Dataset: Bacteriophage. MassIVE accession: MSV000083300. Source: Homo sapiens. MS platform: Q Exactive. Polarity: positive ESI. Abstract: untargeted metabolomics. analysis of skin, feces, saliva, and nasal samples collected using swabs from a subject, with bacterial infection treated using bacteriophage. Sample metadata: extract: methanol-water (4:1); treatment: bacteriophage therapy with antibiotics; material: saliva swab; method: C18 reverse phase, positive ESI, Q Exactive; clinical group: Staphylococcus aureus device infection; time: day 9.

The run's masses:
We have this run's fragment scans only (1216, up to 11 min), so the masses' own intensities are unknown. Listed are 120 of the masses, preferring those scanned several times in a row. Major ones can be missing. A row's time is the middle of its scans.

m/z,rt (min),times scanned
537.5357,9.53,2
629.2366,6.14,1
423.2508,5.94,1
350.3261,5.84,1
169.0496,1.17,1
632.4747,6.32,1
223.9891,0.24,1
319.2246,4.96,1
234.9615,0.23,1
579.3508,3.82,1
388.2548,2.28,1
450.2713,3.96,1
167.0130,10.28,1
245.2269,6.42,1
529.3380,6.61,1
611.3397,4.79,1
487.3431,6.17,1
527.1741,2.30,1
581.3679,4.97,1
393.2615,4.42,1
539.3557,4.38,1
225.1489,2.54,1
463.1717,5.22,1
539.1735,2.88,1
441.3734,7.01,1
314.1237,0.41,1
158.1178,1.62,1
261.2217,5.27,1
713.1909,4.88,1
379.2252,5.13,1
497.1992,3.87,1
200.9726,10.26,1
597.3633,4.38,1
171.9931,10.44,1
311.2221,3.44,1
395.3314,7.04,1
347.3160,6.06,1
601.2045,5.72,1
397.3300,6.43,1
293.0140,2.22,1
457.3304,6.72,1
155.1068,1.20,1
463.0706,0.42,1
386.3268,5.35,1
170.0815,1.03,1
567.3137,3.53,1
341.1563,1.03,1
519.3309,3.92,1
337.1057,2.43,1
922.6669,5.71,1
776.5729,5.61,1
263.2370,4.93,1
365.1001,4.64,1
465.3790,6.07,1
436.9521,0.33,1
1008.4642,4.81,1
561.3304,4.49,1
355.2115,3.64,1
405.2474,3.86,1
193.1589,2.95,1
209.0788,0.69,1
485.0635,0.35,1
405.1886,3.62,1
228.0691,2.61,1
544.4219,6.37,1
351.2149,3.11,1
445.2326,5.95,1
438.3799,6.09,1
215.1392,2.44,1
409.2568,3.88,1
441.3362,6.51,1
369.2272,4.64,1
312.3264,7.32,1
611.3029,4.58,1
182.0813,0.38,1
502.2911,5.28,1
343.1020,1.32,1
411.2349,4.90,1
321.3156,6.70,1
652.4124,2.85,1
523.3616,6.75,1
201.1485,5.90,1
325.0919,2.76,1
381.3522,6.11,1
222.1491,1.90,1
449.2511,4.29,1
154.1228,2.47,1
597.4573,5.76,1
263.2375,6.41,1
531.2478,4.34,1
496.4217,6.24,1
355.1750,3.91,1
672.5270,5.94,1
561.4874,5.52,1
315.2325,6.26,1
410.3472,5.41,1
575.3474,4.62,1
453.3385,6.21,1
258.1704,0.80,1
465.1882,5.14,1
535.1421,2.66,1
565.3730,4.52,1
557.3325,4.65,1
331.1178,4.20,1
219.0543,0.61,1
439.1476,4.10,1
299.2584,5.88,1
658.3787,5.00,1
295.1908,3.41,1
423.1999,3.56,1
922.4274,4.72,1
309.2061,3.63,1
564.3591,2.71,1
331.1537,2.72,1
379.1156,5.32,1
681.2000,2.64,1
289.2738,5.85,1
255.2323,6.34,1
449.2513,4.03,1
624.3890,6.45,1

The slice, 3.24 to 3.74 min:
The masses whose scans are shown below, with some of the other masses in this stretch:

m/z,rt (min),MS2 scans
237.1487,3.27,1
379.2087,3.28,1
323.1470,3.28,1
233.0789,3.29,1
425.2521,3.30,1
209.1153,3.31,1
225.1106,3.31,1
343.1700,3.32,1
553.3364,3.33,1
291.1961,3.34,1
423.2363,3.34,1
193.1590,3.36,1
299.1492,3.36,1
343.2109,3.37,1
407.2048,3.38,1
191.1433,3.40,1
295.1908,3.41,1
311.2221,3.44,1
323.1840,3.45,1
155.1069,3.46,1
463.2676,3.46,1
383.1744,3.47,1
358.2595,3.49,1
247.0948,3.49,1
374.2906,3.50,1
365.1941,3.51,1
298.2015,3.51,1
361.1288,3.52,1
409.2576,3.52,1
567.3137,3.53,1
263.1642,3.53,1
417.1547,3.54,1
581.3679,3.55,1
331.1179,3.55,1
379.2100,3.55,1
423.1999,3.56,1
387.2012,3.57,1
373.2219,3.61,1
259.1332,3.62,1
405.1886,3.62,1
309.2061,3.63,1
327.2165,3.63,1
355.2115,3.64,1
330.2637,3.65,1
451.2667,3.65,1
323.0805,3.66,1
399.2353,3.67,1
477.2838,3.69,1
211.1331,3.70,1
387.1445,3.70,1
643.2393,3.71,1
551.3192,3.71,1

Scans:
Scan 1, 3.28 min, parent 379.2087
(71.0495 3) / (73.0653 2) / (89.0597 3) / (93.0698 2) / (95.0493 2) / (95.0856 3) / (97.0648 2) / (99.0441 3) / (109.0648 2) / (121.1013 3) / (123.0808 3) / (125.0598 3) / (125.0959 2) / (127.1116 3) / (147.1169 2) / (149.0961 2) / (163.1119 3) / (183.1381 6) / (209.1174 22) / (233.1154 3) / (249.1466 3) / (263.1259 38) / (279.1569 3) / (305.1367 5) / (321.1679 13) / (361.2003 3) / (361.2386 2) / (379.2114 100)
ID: Tentative formulas, best first: C19H32NaO6+ 0.24. Small ions: 163.1119 C11H15O+, 149.0961 C10H13O+, 147.1169 C11H15+, 127.1116 C8H15O+, 125.0959 C8H13O+, 125.0598 C7H9O2+, 123.0808 C8H11O+, 121.1013 C9H13+, 109.0648 C7H9O+, 99.0441 C5H7O2+, 97.0648 C6H9O+, 95.0856 C7H11+, 95.0493 C6H7O+, 93.0698 C7H9+, 89.0597 C4H9O2+, 73.0653 C4H9O+, 71.0495 C4H7O+.

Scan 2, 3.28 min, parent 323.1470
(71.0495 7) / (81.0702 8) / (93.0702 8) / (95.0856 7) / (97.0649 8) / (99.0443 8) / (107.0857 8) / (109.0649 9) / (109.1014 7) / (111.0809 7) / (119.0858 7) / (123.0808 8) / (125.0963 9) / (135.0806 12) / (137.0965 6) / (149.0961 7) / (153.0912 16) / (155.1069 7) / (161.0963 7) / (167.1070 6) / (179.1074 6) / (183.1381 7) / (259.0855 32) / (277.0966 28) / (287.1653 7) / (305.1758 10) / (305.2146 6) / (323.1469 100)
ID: The ion is C15H24NaO6+. This ion alone may not settle the call.
Fragment ions:
- 323.1469 C15H24NaO6+ precursor
- 183.1381 C11H19O2+
- 179.1074 C11H15O2+
- 167.1070 C10H15O2+
- 161.0963 C11H13O+
- 155.1069 C9H15O2+
- 153.0912 C9H13O2+
- 149.0961 C10H13O+
- 137.0965 C9H13O+
- 135.0806 C9H11O+
- 125.0963 C8H13O+
- 123.0808 C8H11O+
- 119.0858 C9H11+
- 111.0809 C7H11O+
- 109.1014 C8H13+
- 109.0649 C7H9O+
- 107.0857 C8H11+
- 99.0443 C5H7O2+
- 97.0649 C6H9O+
- 95.0856 C7H11+
- 93.0702 C7H9+
- 81.0702 C6H9+
- 71.0495 C4H7O+

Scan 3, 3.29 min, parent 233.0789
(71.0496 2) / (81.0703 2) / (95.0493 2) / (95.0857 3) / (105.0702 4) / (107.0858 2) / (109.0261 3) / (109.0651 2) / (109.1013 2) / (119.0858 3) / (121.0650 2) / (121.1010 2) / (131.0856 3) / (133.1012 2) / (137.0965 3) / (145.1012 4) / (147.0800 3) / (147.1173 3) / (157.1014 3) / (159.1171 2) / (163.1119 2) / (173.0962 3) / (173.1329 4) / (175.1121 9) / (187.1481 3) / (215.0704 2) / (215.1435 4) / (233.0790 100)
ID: Best ion formula, uncertain: C11H14NaO4+.
Fragment ions:
- 233.0790 C11H14NaO4+ precursor
- 147.0800 C10H11O+
- 137.0965 C9H13O+
- 131.0856 C10H11+
- 121.1010 C9H13+
- 121.0650 C8H9O+
- 119.0858 C9H11+
- 109.1013 C8H13+
- 109.0651 C7H9O+
- 109.0261 C4H6NaO2+
- 107.0858 C8H11+
- 105.0702 C8H9+
- 95.0857 C7H11+
- 95.0493 C6H7O+
- 81.0703 C6H9+
- 71.0496 C4H7O+

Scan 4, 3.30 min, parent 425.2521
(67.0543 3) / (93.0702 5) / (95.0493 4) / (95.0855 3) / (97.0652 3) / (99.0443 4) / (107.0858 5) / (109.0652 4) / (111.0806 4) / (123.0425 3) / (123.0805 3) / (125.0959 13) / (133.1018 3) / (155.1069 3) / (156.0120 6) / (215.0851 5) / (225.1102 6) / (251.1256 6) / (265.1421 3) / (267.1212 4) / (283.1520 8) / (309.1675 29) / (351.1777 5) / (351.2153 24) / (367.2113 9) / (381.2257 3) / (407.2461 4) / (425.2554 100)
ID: Tentative formulas, best first: C21H38NaO7+ 0.10. Small ions: 155.1069 C9H15O2+, 133.1018 C10H13+, 125.0959 C8H13O+, 123.0805 C8H11O+, 111.0806 C7H11O+, 109.0652 C7H9O+, 107.0858 C8H11+, 99.0443 C5H7O2+, 97.0652 C6H9O+, 95.0855 C7H11+, 95.0493 C6H7O+, 93.0702 C7H9+, 67.0543 C5H7+.

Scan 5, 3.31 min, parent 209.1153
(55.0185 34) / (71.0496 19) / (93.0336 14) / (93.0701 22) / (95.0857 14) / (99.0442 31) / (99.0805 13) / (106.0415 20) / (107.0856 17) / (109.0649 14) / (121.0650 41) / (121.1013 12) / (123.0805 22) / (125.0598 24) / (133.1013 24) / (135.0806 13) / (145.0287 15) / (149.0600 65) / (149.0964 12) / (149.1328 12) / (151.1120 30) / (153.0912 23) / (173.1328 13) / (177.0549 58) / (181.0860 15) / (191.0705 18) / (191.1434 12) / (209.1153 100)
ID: Best ion formula, uncertain: C10H18NaO3+. The call may need more than this one scan.
Fragment ions:
- 209.1153 C10H18NaO3+ precursor
- 153.0912 C9H13O2+
- 151.1120 C10H15O+
- 149.0964 C10H13O+
- 135.0806 C9H11O+
- 133.1013 C10H13+
- 125.0598 C7H9O2+
- 123.0805 C8H11O+
- 121.1013 C9H13+
- 121.0650 C8H9O+
- 109.0649 C7H9O+
- 107.0856 C8H11+
- 99.0805 C6H11O+
- 99.0442 C5H7O2+
- 95.0857 C7H11+
- 93.0701 C7H9+
- 93.0336 C6H5O+
- 71.0496 C4H7O+
- 55.0185 C3H3O+

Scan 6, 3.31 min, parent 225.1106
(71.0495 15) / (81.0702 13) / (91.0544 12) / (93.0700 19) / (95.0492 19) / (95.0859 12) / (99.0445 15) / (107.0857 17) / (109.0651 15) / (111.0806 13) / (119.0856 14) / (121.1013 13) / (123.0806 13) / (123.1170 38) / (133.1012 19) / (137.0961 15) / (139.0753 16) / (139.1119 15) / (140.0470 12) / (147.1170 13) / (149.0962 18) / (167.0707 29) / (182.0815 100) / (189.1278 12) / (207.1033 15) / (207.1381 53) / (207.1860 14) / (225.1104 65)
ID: Best ion formula, uncertain: C10H18NaO4+.
Fragment ions:
- 225.1104 C10H18NaO4+ precursor
- 149.0962 C10H13O+
- 139.1119 C9H15O+
- 139.0753 C8H11O2+
- 137.0961 C9H13O+
- 133.1012 C10H13+
- 123.1170 C9H15+
- 123.0806 C8H11O+
- 121.1013 C9H13+
- 119.0856 C9H11+
- 111.0806 C7H11O+
- 109.0651 C7H9O+
- 107.0857 C8H11+
- 99.0445 C5H7O2+
- 95.0859 C7H11+
- 95.0492 C6H7O+
- 93.0700 C7H9+
- 91.0544 C7H7+
- 81.0702 C6H9+
- 71.0495 C4H7O+
Candidates for C10H18O4 [M+Na]+, with the chance of each:
- Sebacic acid, O=C(O)CCCCCCCCC(=O)O: 11%
- other: 89%

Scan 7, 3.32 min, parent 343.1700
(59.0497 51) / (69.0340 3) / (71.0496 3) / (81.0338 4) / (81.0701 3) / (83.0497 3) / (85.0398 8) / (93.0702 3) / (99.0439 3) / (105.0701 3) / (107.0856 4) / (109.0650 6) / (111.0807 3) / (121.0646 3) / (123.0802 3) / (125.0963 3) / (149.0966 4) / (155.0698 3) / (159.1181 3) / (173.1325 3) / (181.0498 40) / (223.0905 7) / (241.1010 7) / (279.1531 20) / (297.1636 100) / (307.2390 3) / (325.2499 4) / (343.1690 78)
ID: Best ion formula, uncertain: C16H27N2O4S+.
Fragment ions:
- 343.1690 C16H27N2O4S+ precursor
- 297.1636 C15H25N2O2S+
- 279.1531 C15H23N2OS+
- 241.1010 C11H17N2O2S+
- 223.0905 C11H15N2OS+
- 181.0498 C9H9O4+
- 109.0650 C7H9O+
- 85.0398 C3H5N2O+
- 59.0497 C3H7O+

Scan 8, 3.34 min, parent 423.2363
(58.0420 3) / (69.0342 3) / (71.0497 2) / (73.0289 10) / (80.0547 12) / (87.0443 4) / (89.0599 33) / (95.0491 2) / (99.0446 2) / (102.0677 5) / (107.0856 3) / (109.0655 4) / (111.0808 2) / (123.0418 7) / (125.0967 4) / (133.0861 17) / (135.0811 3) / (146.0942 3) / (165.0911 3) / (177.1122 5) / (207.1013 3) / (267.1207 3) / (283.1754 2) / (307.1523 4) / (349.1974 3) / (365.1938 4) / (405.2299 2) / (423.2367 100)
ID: Best ion formula, uncertain: C21H36NaO7+. A better scan would help confirm this.
Fragment ions:
- 423.2367 C21H36NaO7+ precursor
- 365.1938 C18H30NaO6+
- 307.1523 C15H24NaO5+
- 283.1754 C12H27O7+
- 267.1207 C12H20NaO5+
- 207.1013 C12H15O3+
- 177.1122 C8H17O4+
- 165.0911 C10H13O2+
- 135.0811 C9H11O+
- 133.0861 C6H13O3+
- 125.0967 C8H13O+
- 123.0418 C5H8NaO2+
- 111.0808 C7H11O+
- 109.0655 C7H9O+
- 107.0856 C8H11+
- 99.0446 C5H7O2+
- 95.0491 C6H7O+
- 89.0599 C4H9O2+
- 87.0443 C4H7O2+
- 73.0289 C3H5O2+
- 71.0497 C4H7O+
- 69.0342 C4H5O+

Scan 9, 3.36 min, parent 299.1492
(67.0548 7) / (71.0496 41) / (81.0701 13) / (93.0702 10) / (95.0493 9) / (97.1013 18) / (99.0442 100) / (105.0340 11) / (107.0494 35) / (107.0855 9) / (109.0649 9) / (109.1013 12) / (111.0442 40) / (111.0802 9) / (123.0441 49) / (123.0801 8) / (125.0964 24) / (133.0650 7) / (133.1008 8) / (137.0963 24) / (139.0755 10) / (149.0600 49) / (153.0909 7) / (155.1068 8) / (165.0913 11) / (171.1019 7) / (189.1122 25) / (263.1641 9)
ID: C15H23O6+; most likely C15H22O6 as [M+H]+. No structure assigned.
Fragment ions:
- 189.1122 C9H17O4+
- 171.1019 C9H15O3+
- 165.0913 C10H13O2+
- 155.1068 C9H15O2+
- 153.0909 C9H13O2+
- 149.0600 C9H9O2+
- 139.0755 C8H11O2+
- 137.0963 C9H13O+
- 133.1008 C10H13+
- 133.0650 C9H9O+
- 125.0964 C8H13O+
- 123.0801 C8H11O+
- 123.0441 C7H7O2+
- 111.0802 C7H11O+
- 111.0442 C6H7O2+
- 109.1013 C8H13+
- 109.0649 C7H9O+
- 107.0855 C8H11+
- 107.0494 C7H7O+
- 105.0340 C7H5O+
- 99.0442 C5H7O2+
- 97.1013 C7H13+
- 95.0493 C6H7O+
- 93.0702 C7H9+
- 81.0701 C6H9+
- 71.0496 C4H7O+
- 67.0548 C5H7+
Candidates for C15H22O6 [M+H]+, with the chance of each:
- CC(=CCO)C(=O)OC1C(=O)C(CO)=CC(O)C1C(C)C: 14%
- other: 86%

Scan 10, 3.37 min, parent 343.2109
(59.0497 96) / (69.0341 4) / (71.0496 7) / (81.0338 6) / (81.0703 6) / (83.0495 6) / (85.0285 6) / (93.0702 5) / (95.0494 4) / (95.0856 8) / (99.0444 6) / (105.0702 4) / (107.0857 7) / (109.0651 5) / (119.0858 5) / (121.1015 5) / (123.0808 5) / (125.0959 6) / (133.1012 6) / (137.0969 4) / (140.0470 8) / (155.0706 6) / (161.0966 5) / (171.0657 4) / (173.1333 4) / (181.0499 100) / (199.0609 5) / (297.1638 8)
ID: Best ion formula, uncertain: C18H31O6+. This ion alone may not settle the call.
Fragment ions:
- 199.0609 C9H11O5+
- 181.0499 C9H9O4+
- 171.0657 C8H11O4+
- 161.0966 C11H13O+
- 155.0706 C8H11O3+
- 137.0969 C9H13O+
- 133.1012 C10H13+
- 125.0959 C8H13O+
- 123.0808 C8H11O+
- 121.1015 C9H13+
- 119.0858 C9H11+
- 109.0651 C7H9O+
- 107.0857 C8H11+
- 105.0702 C8H9+
- 99.0444 C5H7O2+
- 95.0856 C7H11+
- 95.0494 C6H7O+
- 93.0702 C7H9+
- 85.0285 C4H5O2+
- 83.0495 C5H7O+
- 81.0703 C6H9+
- 81.0338 C5H5O+
- 71.0496 C4H7O+
- 69.0341 C4H5O+
- 59.0497 C3H7O+

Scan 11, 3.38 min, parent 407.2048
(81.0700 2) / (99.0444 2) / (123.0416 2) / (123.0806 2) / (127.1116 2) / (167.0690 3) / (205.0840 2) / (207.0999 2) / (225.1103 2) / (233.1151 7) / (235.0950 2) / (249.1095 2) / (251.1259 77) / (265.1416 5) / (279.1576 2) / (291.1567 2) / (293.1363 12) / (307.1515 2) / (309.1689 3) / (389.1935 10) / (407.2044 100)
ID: Best ion formula, uncertain: C20H32NaO7+. A better scan would help confirm this.
Fragment ions:
- 407.2044 C20H32NaO7+ precursor
- 389.1935 C20H30NaO6+
- 293.1363 C14H22NaO5+
- 265.1416 C13H22NaO4+
- 251.1259 C12H20NaO4+
- 233.1151 C12H18NaO3+

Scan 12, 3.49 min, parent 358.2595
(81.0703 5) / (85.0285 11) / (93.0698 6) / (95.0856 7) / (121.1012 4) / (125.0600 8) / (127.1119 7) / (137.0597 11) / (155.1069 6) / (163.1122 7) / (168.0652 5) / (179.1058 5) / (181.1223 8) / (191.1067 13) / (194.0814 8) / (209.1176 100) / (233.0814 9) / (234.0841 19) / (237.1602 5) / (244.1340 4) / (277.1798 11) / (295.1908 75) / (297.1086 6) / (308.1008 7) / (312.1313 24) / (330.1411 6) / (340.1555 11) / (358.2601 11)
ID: Tentative formulas, best first: C19H36NO5+ 0.12. Small ions: 155.1069 C9H15O2+, 127.1119 C8H15O+, 125.0600 C7H9O2+, 95.0856 C7H11+, 93.0698 C7H9+, 85.0285 C4H5O2+, 81.0703 C6H9+.

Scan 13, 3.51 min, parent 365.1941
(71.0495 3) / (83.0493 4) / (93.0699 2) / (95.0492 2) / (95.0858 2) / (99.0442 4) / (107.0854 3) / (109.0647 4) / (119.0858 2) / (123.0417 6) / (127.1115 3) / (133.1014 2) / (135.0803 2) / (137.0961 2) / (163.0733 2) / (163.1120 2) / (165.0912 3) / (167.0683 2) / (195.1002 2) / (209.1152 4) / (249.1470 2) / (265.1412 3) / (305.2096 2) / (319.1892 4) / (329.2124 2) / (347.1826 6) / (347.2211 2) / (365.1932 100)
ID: C18H30NaO6+; most likely C18H30O6 as [M+Na]+. No structure assigned. A better scan would help confirm this.
Fragment ions:
- 365.1932 C18H30NaO6+ precursor
- 347.1826 C18H28NaO5+
- 319.1892 C17H28NaO4+
- 265.1412 C13H22NaO4+
- 249.1470 C13H22NaO3+
- 209.1152 C10H18NaO3+
- 195.1002 C9H16NaO3+
- 167.0683 C7H12NaO3+
- 165.0912 C10H13O2+
- 163.1120 C11H15O+
- 163.0733 C8H12NaO2+
- 137.0961 C9H13O+
- 135.0803 C9H11O+
- 133.1014 C10H13+
- 127.1115 C8H15O+
- 123.0417 C5H8NaO2+
- 119.0858 C9H11+
- 109.0647 C7H9O+
- 107.0854 C8H11+
- 99.0442 C5H7O2+
- 95.0858 C7H11+
- 95.0492 C6H7O+
- 93.0699 C7H9+
- 83.0493 C5H7O+
- 71.0495 C4H7O+

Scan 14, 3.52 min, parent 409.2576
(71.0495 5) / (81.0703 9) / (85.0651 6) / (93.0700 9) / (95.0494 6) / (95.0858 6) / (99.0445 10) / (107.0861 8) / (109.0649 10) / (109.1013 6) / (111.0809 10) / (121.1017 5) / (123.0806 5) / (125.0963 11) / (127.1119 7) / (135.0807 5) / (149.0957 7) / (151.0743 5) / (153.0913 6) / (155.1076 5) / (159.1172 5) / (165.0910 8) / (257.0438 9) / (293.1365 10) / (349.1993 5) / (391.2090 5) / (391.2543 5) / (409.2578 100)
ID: Best ion formula, uncertain: C23H37O6+.
Fragment ions:
- 409.2578 C23H37O6+ precursor
- 165.0910 C10H13O2+
- 159.1172 C12H15+
- 155.1076 C9H15O2+
- 153.0913 C9H13O2+
- 149.0957 C10H13O+
- 135.0807 C9H11O+
- 127.1119 C8H15O+
- 125.0963 C8H13O+
- 123.0806 C8H11O+
- 121.1017 C9H13+
- 111.0809 C7H11O+
- 109.1013 C8H13+
- 109.0649 C7H9O+
- 107.0861 C8H11+
- 99.0445 C5H7O2+
- 95.0858 C7H11+
- 95.0494 C6H7O+
- 93.0700 C7H9+
- 85.0651 C5H9O+
- 81.0703 C6H9+
- 71.0495 C4H7O+

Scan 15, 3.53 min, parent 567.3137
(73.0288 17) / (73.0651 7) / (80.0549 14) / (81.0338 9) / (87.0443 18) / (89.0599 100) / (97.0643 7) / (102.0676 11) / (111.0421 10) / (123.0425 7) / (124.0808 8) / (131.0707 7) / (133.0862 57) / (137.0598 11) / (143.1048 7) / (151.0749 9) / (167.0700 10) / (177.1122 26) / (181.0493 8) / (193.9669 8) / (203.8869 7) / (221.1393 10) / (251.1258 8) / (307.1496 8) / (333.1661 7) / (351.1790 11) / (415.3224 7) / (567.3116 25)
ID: Tentative formulas, best first: C28H48NaO10+ 0.27. Small ions: 133.0862 C6H13O3+, 131.0707 C6H11O3+, 89.0599 C4H9O2+, 87.0443 C4H7O2+, 81.0338 C5H5O+, 73.0651 C4H9O+, 73.0288 C3H5O2+. Commonly read as 133.0862 (polyethylene glycol unit), 89.0599 (polyethylene glycol unit), though other structures fit.

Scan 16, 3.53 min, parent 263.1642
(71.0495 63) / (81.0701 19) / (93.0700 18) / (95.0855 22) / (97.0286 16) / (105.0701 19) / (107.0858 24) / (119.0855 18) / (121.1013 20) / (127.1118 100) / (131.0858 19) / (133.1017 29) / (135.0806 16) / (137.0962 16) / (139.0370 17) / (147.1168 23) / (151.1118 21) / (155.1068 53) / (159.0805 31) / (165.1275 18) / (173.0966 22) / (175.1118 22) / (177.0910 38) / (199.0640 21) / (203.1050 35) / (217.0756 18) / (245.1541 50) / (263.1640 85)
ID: The ion is C16H23O3+.
Fragment ions:
- 263.1640 C16H23O3+ precursor
- 245.1541 C16H21O2+
- 177.0910 C11H13O2+
- 175.1118 C12H15O+
- 173.0966 C12H13O+
- 165.1275 C11H17O+
- 159.0805 C11H11O+
- 155.1068 C9H15O2+
- 151.1118 C10H15O+
- 147.1168 C11H15+
- 137.0962 C9H13O+
- 135.0806 C9H11O+
- 133.1017 C10H13+
- 131.0858 C10H11+
- 127.1118 C8H15O+
- 121.1013 C9H13+
- 119.0855 C9H11+
- 107.0858 C8H11+
- 105.0701 C8H9+
- 97.0286 C5H5O2+
- 95.0855 C7H11+
- 93.0700 C7H9+
- 81.0701 C6H9+
- 71.0495 C4H7O+

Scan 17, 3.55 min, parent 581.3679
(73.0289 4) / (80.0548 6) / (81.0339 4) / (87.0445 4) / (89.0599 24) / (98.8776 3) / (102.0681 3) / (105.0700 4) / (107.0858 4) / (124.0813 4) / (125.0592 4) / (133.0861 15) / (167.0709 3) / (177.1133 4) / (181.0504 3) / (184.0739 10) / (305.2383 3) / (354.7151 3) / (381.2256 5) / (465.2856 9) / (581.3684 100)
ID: Small ions: 167.0709 C9H11O3+, 133.0861 C6H13O3+, 107.0858 C8H11+, 105.0700 C8H9+, 89.0599 C4H9O2+, 87.0445 C4H7O2+, 81.0339 C5H5O+, 73.0289 C3H5O2+. Commonly read as 133.0861 (polyethylene glycol unit), 89.0599 (polyethylene glycol unit), though other structures fit.

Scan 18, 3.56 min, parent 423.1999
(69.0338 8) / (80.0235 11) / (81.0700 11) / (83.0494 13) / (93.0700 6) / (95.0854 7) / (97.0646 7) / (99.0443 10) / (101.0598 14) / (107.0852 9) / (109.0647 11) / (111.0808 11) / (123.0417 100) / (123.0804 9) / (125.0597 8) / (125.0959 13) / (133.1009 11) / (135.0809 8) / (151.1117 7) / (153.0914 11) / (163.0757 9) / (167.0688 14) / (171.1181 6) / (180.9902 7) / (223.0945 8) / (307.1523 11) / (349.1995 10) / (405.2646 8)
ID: Best ion formula, uncertain: C20H32NaO8+. This ion alone may not settle the call.
Fragment ions:
- 349.1995 C18H30NaO5+
- 307.1523 C15H24NaO5+
- 223.0945 C10H16NaO4+
- 167.0688 C7H12NaO3+
- 163.0757 C10H11O2+
- 153.0914 C9H13O2+
- 151.1117 C10H15O+
- 135.0809 C9H11O+
- 133.1009 C10H13+
- 125.0959 C8H13O+
- 125.0597 C7H9O2+
- 123.0804 C8H11O+
- 123.0417 C5H8NaO2+
- 111.0808 C7H11O+
- 109.0647 C7H9O+
- 107.0852 C8H11+
- 101.0598 C5H9O2+
- 99.0443 C5H7O2+
- 97.0646 C6H9O+
- 95.0854 C7H11+
- 93.0700 C7H9+
- 83.0494 C5H7O+
- 81.0700 C6H9+
- 69.0338 C4H5O+

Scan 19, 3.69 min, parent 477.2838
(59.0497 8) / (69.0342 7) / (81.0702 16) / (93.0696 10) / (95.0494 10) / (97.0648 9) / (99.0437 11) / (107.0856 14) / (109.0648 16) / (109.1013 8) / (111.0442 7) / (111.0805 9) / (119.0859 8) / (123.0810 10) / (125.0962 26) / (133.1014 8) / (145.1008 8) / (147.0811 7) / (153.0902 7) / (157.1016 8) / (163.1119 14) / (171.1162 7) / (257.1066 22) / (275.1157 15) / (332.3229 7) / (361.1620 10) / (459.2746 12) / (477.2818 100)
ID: Neutral losses: H2O to 459.2746. Small ions: 163.1119 C11H15O+, 157.1016 C12H13+, 145.1008 C11H13+, 133.1014 C10H13+, 125.0962 C8H13O+, 123.0810 C8H11O+, 119.0859 C9H11+, 111.0805 C7H11O+, 111.0442 C6H7O2+, 109.1013 C8H13+, 109.0648 C7H9O+, 107.0856 C8H11+, 97.0648 C6H9O+, 95.0494 C6H7O+, 93.0696 C7H9+, 81.0702 C6H9+, 69.0342 C4H5O+, 59.0497 C3H7O+.

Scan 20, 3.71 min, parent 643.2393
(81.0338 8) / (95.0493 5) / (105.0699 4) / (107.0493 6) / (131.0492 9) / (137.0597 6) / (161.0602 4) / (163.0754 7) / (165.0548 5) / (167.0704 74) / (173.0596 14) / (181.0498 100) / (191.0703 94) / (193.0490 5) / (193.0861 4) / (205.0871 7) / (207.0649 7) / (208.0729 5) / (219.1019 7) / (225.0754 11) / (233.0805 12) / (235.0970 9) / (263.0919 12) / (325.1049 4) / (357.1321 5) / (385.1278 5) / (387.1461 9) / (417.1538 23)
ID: C33H39O13+; most likely C33H38O13 as [M+H]+. No structure assigned. Class: Furanoid lignans.
Fragment ions:
- 417.1538 C22H25O8+
- 385.1278 C21H21O7+
- 263.0919 C14H15O5+
- 235.0970 C13H15O4+
- 233.0805 C13H13O4+
- 225.0754 C11H13O5+
- 219.1019 C13H15O3+
- 207.0649 C11H11O4+
- 205.0871 C12H13O3+
- 193.0490 C10H9O4+
- 191.0703 C11H11O3+
- 181.0498 C9H9O4+
- 173.0596 C11H9O2+
- 167.0704 C9H11O3+
- 165.0548 C9H9O3+
- 163.0754 C10H11O2+
- 161.0602 C10H9O2+
- 137.0597 C8H9O2+
- 131.0492 C9H7O+
- 107.0493 C7H7O+
- 95.0493 C6H7O+
- 81.0338 C5H5O+

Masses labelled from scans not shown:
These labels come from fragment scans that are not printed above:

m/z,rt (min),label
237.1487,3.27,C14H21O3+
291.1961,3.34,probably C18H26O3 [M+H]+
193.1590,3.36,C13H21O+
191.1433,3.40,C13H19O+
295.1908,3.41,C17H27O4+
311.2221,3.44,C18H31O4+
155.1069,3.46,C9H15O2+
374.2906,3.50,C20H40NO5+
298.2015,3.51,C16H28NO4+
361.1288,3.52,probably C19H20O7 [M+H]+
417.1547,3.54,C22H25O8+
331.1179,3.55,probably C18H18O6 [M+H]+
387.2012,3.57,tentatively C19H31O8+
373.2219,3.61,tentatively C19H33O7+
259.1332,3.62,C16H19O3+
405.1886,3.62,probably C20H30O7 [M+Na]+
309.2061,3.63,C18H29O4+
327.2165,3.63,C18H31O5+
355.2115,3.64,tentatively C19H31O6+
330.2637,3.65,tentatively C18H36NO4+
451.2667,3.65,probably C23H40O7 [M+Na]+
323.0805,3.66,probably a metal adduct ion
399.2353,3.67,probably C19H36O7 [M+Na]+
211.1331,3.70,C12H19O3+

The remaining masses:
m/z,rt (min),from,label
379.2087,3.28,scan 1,unlabelled
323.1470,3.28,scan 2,probably C15H24NaO6+
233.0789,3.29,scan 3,tentatively C11H14NaO4+
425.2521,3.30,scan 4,unlabelled
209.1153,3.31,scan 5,tentatively C10H18NaO3+
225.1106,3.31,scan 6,tentatively C10H18NaO4+
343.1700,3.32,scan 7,tentatively C16H27N2O4S+
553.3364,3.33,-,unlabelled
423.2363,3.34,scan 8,tentatively C21H36NaO7+
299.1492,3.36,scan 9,probably C15H22O6 [M+H]+
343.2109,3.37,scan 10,tentatively C18H31O6+
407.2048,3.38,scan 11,tentatively C20H32NaO7+
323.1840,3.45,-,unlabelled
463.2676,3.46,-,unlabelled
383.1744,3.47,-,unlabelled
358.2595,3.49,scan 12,unlabelled
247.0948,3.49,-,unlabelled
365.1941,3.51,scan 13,probably C18H30O6 [M+Na]+
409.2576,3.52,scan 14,tentatively C23H37O6+
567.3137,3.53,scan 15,unlabelled
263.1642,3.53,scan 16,C16H23O3+
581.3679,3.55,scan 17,unlabelled
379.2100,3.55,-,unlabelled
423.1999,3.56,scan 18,tentatively C20H32NaO8+
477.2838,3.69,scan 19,unlabelled
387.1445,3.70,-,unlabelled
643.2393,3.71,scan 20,probably C33H38O13 [M+H]+
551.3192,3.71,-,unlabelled